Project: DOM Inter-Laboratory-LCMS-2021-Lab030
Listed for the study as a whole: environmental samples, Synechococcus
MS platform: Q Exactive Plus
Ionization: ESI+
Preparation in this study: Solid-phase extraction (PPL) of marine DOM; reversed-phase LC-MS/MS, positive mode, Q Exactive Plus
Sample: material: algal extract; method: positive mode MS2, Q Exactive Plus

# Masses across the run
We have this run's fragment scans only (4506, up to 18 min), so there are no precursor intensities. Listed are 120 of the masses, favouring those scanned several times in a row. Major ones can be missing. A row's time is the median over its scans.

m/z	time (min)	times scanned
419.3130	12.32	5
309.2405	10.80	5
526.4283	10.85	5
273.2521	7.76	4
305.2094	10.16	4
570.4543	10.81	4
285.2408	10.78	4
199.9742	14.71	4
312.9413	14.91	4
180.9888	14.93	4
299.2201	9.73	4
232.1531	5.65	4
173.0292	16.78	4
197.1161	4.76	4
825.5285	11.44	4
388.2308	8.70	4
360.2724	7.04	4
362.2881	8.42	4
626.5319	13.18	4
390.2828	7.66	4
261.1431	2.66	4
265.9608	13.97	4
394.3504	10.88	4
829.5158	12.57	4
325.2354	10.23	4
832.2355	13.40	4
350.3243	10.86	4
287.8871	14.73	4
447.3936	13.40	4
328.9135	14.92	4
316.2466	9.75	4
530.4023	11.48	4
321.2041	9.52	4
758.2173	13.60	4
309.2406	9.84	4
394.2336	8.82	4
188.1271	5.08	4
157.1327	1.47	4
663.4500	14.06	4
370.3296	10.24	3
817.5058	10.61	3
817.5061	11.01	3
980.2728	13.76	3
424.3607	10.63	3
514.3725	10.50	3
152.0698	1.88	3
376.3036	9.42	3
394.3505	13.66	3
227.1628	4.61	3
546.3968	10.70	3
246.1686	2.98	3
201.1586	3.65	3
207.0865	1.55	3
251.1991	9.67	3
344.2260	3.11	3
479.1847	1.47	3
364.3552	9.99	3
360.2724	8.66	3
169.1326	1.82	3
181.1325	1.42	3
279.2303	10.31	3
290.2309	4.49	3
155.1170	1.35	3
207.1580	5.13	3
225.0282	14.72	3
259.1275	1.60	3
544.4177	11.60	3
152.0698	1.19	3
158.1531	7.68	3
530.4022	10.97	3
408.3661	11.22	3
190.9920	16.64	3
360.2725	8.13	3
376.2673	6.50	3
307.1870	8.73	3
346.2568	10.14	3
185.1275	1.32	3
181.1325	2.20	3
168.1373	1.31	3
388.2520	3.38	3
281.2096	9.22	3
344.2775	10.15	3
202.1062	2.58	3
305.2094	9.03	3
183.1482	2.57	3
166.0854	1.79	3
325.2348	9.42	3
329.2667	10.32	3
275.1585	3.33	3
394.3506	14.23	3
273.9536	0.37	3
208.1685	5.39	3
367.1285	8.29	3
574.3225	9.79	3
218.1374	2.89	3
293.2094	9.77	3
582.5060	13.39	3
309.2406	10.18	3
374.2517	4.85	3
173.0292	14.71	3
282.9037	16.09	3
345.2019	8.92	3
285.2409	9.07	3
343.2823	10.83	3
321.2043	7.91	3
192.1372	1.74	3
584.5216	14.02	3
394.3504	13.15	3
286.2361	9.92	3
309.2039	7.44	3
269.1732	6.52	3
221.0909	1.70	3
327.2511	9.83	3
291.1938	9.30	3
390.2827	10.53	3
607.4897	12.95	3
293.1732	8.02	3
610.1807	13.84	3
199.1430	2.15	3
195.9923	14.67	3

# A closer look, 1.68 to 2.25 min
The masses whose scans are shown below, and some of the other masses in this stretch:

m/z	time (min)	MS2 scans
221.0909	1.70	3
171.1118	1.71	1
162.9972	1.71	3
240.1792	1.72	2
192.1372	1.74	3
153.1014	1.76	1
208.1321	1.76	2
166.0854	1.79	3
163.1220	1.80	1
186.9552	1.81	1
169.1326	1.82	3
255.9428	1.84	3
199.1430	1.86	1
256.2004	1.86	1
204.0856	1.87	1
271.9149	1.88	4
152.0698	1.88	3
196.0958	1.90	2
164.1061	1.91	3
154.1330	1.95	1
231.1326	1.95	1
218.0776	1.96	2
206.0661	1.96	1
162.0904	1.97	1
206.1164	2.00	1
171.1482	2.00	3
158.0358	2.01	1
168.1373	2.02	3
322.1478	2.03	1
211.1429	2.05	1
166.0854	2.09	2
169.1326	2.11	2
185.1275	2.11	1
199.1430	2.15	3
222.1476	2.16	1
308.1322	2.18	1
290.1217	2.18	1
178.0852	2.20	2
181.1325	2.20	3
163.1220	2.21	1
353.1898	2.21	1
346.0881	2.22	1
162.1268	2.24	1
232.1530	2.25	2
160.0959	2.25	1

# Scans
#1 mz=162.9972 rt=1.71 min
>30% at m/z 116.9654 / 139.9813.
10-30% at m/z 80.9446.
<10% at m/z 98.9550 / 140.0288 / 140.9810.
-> Likely inorganic or metal-containing ion. (p = 0.80)

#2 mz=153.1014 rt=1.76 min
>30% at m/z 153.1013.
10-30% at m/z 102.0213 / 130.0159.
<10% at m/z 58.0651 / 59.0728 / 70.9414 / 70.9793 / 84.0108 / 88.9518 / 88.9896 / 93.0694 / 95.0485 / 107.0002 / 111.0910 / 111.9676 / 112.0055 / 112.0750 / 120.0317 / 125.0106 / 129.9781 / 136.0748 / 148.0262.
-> Tentative composition C8H13N2O+.

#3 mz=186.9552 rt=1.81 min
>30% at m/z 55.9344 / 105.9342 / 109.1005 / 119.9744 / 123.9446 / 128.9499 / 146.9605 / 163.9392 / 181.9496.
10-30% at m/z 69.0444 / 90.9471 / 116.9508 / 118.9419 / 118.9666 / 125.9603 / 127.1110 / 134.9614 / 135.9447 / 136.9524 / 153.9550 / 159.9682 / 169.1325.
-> Likely inorganic or metal-containing ion. (p = 0.80)

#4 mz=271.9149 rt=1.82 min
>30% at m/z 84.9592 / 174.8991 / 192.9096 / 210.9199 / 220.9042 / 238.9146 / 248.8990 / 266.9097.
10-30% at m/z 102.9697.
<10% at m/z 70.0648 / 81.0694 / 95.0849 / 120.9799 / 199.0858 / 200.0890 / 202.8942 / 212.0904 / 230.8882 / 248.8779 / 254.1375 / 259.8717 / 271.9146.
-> Likely inorganic or metal-containing ion. (p = 0.80)

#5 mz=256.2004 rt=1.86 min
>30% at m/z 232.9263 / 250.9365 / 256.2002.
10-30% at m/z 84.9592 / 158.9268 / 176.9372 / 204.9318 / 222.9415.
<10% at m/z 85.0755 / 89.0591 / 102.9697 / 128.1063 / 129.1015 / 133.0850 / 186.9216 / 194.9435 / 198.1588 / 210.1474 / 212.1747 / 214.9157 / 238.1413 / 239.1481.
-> Fragments with one fitting formula: 129.1015 C6H13N2O+, 128.1063 C7H14NO+, 89.0591 C4H9O2+, 85.0755 C4H9N2+.

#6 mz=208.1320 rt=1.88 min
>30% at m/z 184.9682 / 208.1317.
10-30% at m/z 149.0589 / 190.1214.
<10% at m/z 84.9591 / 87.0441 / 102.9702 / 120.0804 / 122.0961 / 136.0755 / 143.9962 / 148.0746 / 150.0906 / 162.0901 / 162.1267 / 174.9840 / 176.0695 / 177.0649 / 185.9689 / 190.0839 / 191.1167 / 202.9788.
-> Tentative composition C12H18NO2+.

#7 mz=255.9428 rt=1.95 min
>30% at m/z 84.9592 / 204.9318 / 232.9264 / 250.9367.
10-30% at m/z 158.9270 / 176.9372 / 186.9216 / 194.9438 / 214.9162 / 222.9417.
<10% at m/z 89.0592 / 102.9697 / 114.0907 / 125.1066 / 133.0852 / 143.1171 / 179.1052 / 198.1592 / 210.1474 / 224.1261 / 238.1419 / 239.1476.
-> Likely inorganic or metal-containing ion. (p = 0.80)

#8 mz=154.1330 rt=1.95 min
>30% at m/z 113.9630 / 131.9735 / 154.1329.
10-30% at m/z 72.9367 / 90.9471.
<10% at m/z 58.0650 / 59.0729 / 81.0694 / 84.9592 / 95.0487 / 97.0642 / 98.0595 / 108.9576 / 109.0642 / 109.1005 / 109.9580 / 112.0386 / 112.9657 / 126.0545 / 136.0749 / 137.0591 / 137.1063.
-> Fragments with one fitting formula: 137.1063 C8H13N2+, 58.0650 C3H8N+.

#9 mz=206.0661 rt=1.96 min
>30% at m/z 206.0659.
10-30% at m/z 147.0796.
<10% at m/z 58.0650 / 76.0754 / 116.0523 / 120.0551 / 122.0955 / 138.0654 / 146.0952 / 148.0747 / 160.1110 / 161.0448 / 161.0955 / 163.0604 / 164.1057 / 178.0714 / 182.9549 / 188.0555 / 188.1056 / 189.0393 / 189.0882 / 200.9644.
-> Tentative composition C8H8N5O2+.

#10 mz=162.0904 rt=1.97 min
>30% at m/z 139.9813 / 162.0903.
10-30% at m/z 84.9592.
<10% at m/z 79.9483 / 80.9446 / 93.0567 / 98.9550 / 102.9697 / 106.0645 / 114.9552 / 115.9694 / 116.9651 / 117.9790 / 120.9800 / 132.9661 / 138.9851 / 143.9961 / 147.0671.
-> Tentative composition C10H12NO+.

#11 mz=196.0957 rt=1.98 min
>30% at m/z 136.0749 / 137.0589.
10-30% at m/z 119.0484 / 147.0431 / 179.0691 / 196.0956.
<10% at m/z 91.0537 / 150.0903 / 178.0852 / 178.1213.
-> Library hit: Tyrosine methyl ester; C10H13NO3; [M+H]+; COC(=O)C(N)Cc1ccc(O)cc1.
Peak assignments:
- m/z 91.0537 C7H7+ benzyl/tropylium
- m/z 119.0484 C8H7O+
- m/z 136.0749 C8H10NO+ tyrosine immonium
- m/z 137.0589 C8H9O2+
- m/z 147.0431 C9H7O2+
- m/z 179.0691 C10H11O3+
- m/z 196.0956 C10H14NO3+ (precursor)

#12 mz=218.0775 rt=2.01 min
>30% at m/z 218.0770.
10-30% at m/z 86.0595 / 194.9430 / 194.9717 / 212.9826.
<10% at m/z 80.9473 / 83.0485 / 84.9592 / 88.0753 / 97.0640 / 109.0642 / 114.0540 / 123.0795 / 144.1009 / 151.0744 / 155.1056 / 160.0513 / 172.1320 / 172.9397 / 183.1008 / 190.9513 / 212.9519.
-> Appears at about the same time as scan 11, and the two masses fit one molecule, C10H13NO3, as [M+H]+ there and [M+Na]+ here. That would make the ion C10H13NNaO3+.

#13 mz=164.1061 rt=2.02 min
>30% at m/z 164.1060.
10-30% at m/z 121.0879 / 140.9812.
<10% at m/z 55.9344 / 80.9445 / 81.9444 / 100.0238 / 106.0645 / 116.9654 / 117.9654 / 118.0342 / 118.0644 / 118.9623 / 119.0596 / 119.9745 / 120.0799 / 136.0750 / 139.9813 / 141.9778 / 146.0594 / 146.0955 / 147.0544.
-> Ion C10H14NO+, likely [M+H]+ of C10H13NO; structure open.

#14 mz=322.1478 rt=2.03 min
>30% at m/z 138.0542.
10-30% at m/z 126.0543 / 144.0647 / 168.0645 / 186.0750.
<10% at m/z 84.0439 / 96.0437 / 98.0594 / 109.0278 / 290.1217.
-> Ion C13H24NO8+, likely [M+H]+ of C13H23NO8; structure open. (p = 0.99).
Peak assignments:
- m/z 98.0594 C5H8NO+
- m/z 126.0543 C6H8NO2+
- m/z 138.0542 C7H8NO2+
- m/z 144.0647 C6H10NO3+
- m/z 168.0645 C8H10NO3+
- m/z 186.0750 C8H12NO4+
- m/z 290.1217 C12H20NO7+

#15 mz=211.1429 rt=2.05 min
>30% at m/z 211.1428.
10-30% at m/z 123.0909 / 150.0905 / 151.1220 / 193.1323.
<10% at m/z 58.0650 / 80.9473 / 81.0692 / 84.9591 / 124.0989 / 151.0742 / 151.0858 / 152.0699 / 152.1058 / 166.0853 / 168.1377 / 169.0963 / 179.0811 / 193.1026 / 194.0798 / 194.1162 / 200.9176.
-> Ion formula C11H19N2O2+; adduct and structure open. (p = 0.99).
Peak assignments:
- m/z 58.0650 C3H8N+
- m/z 81.0692 C6H9+
- m/z 123.0909 C7H11N2+
- m/z 150.0905 C9H12NO+
- m/z 151.0742 C9H11O2+
- m/z 151.0858 C8H11N2O+
- m/z 151.1220 C9H15N2+
- m/z 152.0699 C8H10NO2+
- m/z 152.1058 C9H14NO+
- m/z 166.0853 C9H12NO2+
- m/z 168.1377 C10H18NO+
- m/z 169.0963 C8H13N2O2+
- m/z 193.1323 C11H17N2O+
- m/z 194.1162 C11H16NO2+
- m/z 211.1428 C11H19N2O2+ (precursor)

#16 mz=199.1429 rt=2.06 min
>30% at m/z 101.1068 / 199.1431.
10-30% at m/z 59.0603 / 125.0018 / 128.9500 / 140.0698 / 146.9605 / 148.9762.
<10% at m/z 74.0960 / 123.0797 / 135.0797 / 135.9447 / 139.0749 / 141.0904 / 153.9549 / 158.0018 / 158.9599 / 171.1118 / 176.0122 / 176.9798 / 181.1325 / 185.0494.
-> Ion C10H19N2O2+, likely [M+H]+ of C10H18N2O2; structure open. (p = 0.74).
Peak assignments:
- m/z 59.0603 C2H7N2+
- m/z 74.0960 C4H12N+
- m/z 101.1068 C5H13N2+
- m/z 123.0797 C8H11O+
- m/z 135.0797 C9H11O+
- m/z 139.0749 C8H11O2+
- m/z 140.0698 C7H10NO2+
- m/z 141.0904 C8H13O2+
- m/z 171.1118 C8H15N2O2+
- m/z 181.1325 C10H17N2O+
- m/z 199.1431 C10H19N2O2+ (precursor)

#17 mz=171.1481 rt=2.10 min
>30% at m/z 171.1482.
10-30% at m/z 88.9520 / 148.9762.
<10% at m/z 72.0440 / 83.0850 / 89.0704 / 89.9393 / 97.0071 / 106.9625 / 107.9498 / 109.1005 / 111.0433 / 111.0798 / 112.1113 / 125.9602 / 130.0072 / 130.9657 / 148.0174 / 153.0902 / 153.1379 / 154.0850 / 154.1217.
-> Tentative composition C9H19N2O+.

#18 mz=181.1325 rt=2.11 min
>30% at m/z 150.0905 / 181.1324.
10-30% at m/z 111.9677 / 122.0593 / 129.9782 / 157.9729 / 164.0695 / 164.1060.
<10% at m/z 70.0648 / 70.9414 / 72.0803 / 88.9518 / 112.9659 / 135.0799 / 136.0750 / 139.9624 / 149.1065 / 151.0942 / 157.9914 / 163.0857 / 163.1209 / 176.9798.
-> Ion C10H17N2O+, likely [M+H]+ of C10H16N2O; structure open. (p = 0.82).
Peak assignments:
- m/z 70.0648 C4H8N+
- m/z 122.0593 C7H8NO+
- m/z 136.0750 C8H10NO+
- m/z 150.0905 C9H12NO+
- m/z 164.1060 C10H14NO+
- m/z 181.1324 C10H17N2O+ (precursor)

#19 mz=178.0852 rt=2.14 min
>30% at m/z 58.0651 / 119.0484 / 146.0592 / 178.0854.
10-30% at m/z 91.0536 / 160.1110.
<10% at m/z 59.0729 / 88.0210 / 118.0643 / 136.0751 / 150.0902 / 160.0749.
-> Ion formula C10H12NO2+; adduct and structure open. (p = 0.99).
Possible structures (probability):
- 34% 3-(methoxymethyl)-1H-indol-5-ol, COCc1c[nH]c2ccc(O)cc12 as [M+H]+
- 9% N-Acetyldopamine, CC(=O)NCCc1ccc(O)c(O)c1 as [M+H-H2O]+
- 57% none of these
Peak assignments:
- m/z 58.0651 C3H8N+
- m/z 91.0536 C7H7+
- m/z 118.0643 C8H8N+
- m/z 119.0484 C8H7O+
- m/z 136.0751 C8H10NO+
- m/z 146.0592 C9H8NO+
- m/z 160.0749 C10H10NO+
- m/z 178.0854 C10H12NO2+ (precursor)

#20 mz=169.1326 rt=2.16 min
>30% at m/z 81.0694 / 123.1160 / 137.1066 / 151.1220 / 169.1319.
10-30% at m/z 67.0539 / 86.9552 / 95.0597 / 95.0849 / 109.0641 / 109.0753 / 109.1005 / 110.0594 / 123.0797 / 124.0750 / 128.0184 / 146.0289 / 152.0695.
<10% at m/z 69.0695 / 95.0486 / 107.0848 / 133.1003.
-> Ion formula C9H17N2O+; adduct and structure open. (p = 0.99).
Peak assignments:
- m/z 67.0539 C5H7+
- m/z 69.0695 C5H9+
- m/z 81.0694 C6H9+
- m/z 95.0486 C6H7O+
- m/z 95.0597 C5H7N2+
- m/z 95.0849 C7H11+
- m/z 107.0848 C8H11+
- m/z 109.0641 C7H9O+
- m/z 109.0753 C6H9N2+
- m/z 109.1005 C8H13+
- m/z 110.0594 C6H8NO+
- m/z 123.0797 C8H11O+
- m/z 124.0750 C7H10NO+
- m/z 137.1066 C8H13N2+
- m/z 151.1220 C9H15N2+
- m/z 169.1319 C9H17N2O+ (precursor)

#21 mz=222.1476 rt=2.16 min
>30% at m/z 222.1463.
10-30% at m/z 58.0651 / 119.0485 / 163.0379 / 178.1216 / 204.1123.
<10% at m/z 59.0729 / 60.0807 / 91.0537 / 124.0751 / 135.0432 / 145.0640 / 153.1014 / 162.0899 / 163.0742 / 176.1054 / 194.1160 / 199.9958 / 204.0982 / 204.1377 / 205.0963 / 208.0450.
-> Ion formula C13H20NO2+; adduct and structure open. (p = 0.98).
Peak assignments:
- m/z 58.0651 C3H8N+
- m/z 60.0807 C3H10N+
- m/z 91.0537 C7H7+
- m/z 119.0485 C8H7O+
- m/z 124.0751 C7H10NO+
- m/z 135.0432 C8H7O2+
- m/z 145.0640 C10H9O+
- m/z 162.0899 C10H12NO+
- m/z 163.0742 C10H11O2+
- m/z 176.1054 C11H14NO+
- m/z 178.1216 C11H16NO+
- m/z 194.1160 C11H16NO2+
- m/z 204.1123 C13H16O2+•
- m/z 204.1377 C13H18NO+
- m/z 222.1463 C13H20NO2+ (precursor)

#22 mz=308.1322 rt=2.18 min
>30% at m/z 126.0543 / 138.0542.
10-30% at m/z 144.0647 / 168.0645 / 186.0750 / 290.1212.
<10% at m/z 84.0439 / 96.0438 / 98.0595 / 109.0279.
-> Ion C12H22NO8+, likely [M+H]+ of C12H21NO8; structure open. (p = 0.99).
Possible structures for C12H21NO8 [M+H]+ (probability):
- 47% COC1OC(CO)C(O)C(OC(C)C(=O)O)C1NC(C)=O
- 53% none of these
Peak assignments:
- m/z 84.0439 C4H6NO+
- m/z 96.0438 C5H6NO+
- m/z 98.0595 C5H8NO+
- m/z 126.0543 C6H8NO2+
- m/z 138.0542 C7H8NO2+
- m/z 144.0647 C6H10NO3+
- m/z 168.0645 C8H10NO3+
- m/z 186.0750 C8H12NO4+
- m/z 290.1212 C12H20NO7+

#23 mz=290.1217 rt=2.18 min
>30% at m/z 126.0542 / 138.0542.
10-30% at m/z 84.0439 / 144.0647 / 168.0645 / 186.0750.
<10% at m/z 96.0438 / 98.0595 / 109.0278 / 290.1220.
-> Comes out with scan 22, and the two masses fit one molecule, C12H21NO8, as [M+H]+ there and [M+H-H2O]+ here. So this ion is probably C12H20NO7+.
Peak assignments:
- m/z 84.0439 C4H6NO+
- m/z 96.0438 C5H6NO+
- m/z 98.0595 C5H8NO+
- m/z 126.0542 C6H8NO2+
- m/z 138.0542 C7H8NO2+
- m/z 144.0647 C6H10NO3+
- m/z 168.0645 C8H10NO3+
- m/z 186.0750 C8H12NO4+
- m/z 290.1220 C12H20NO7+ (precursor)

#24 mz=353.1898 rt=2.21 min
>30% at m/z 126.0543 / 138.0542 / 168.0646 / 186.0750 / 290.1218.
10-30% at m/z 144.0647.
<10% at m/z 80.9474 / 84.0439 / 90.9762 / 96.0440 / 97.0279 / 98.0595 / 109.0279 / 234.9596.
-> Ion C14H29N2O8+, likely [M+NH4]+ of C14H25NO8; structure open. (p = 0.91).
Peak assignments:
- m/z 84.0439 C4H6NO+
- m/z 98.0595 C5H8NO+
- m/z 126.0543 C6H8NO2+
- m/z 138.0542 C7H8NO2+
- m/z 144.0647 C6H10NO3+
- m/z 168.0646 C8H10NO3+
- m/z 186.0750 C8H12NO4+
- m/z 290.1218 C12H20NO7+

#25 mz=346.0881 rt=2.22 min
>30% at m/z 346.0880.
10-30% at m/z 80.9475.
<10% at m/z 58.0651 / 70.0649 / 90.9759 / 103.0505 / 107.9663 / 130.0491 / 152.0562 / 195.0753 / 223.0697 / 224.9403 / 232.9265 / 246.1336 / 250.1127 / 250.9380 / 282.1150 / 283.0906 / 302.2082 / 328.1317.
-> Elutes with scan 22, and together they fit one molecule, C12H21NO8, as [M+H]+ there and [M+K]+ here. The ion is then C12H21KNO8+.

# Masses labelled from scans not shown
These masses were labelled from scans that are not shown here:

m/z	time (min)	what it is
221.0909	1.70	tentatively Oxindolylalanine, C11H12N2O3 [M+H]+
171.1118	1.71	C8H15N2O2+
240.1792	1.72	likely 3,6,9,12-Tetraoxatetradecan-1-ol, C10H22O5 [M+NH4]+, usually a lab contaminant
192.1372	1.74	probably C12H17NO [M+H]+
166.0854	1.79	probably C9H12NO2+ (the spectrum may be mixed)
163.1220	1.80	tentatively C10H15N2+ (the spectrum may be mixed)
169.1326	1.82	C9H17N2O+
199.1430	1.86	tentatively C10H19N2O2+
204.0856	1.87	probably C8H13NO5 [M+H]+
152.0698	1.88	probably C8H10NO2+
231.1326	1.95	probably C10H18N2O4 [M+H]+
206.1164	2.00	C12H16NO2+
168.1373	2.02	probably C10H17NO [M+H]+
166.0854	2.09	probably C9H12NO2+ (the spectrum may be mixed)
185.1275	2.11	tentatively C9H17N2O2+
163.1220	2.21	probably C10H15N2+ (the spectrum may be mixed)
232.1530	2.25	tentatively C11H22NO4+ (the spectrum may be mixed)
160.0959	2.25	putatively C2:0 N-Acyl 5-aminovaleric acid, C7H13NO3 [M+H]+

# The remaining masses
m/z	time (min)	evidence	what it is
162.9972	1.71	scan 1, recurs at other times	probably an inorganic or metal-containing ion (perhaps background, or a peak's tail)
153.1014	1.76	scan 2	tentatively C8H13N2O+
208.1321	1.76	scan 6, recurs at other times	tentatively C12H18NO2+ (perhaps background, or a peak's tail)
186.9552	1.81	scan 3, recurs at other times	probably an inorganic or metal-containing ion (perhaps background, or a peak's tail)
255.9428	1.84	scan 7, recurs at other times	probably an inorganic or metal-containing ion (perhaps background, or a peak's tail)
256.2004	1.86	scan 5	unknown
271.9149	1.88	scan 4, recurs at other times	probably an inorganic or metal-containing ion (perhaps background, or a peak's tail)
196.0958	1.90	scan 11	putatively Tyrosine methyl ester, C10H13NO3 [M+H]+
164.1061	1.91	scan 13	probably C10H13NO [M+H]+
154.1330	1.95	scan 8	unknown
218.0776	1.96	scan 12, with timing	probably [M+Na]+ of the molecule that gives 196.0958 (putatively Tyrosine methyl ester)
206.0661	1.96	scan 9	tentatively C8H8N5O2+
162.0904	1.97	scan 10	tentatively C10H12NO+
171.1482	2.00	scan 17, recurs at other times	tentatively C9H19N2O+ (perhaps background, or a peak's tail)
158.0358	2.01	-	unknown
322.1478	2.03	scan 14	probably C13H23NO8 [M+H]+
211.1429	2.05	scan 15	C11H19N2O2+
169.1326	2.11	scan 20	C9H17N2O+
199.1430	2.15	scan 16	probably C10H18N2O2 [M+H]+
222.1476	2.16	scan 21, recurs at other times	C13H20NO2+ (perhaps background, or a peak's tail)
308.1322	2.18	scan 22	probably C12H21NO8 [M+H]+
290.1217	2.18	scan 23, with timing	probably [M+H-H2O]+ of the molecule that gives 308.1322 (C12H21NO8)
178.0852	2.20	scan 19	C10H12NO2+
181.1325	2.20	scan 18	probably C10H16N2O [M+H]+
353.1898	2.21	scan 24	probably C14H25NO8 [M+NH4]+
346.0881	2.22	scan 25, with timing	probably [M+K]+ of the molecule that gives 308.1322 (C12H21NO8)
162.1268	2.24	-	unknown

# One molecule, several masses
- At 1.90 min, 2 masses probably come from one molecule, putatively Tyrosine methyl ester (C10H13NO3): 196.0958 [M+H]+ and 218.0776 [M+Na]+.
- At 2.18 min, 3 masses probably come from one molecule, C12H21NO8: 308.1322 [M+H]+, 346.0881 [M+K]+ and 290.1217 [M+H-H2O]+.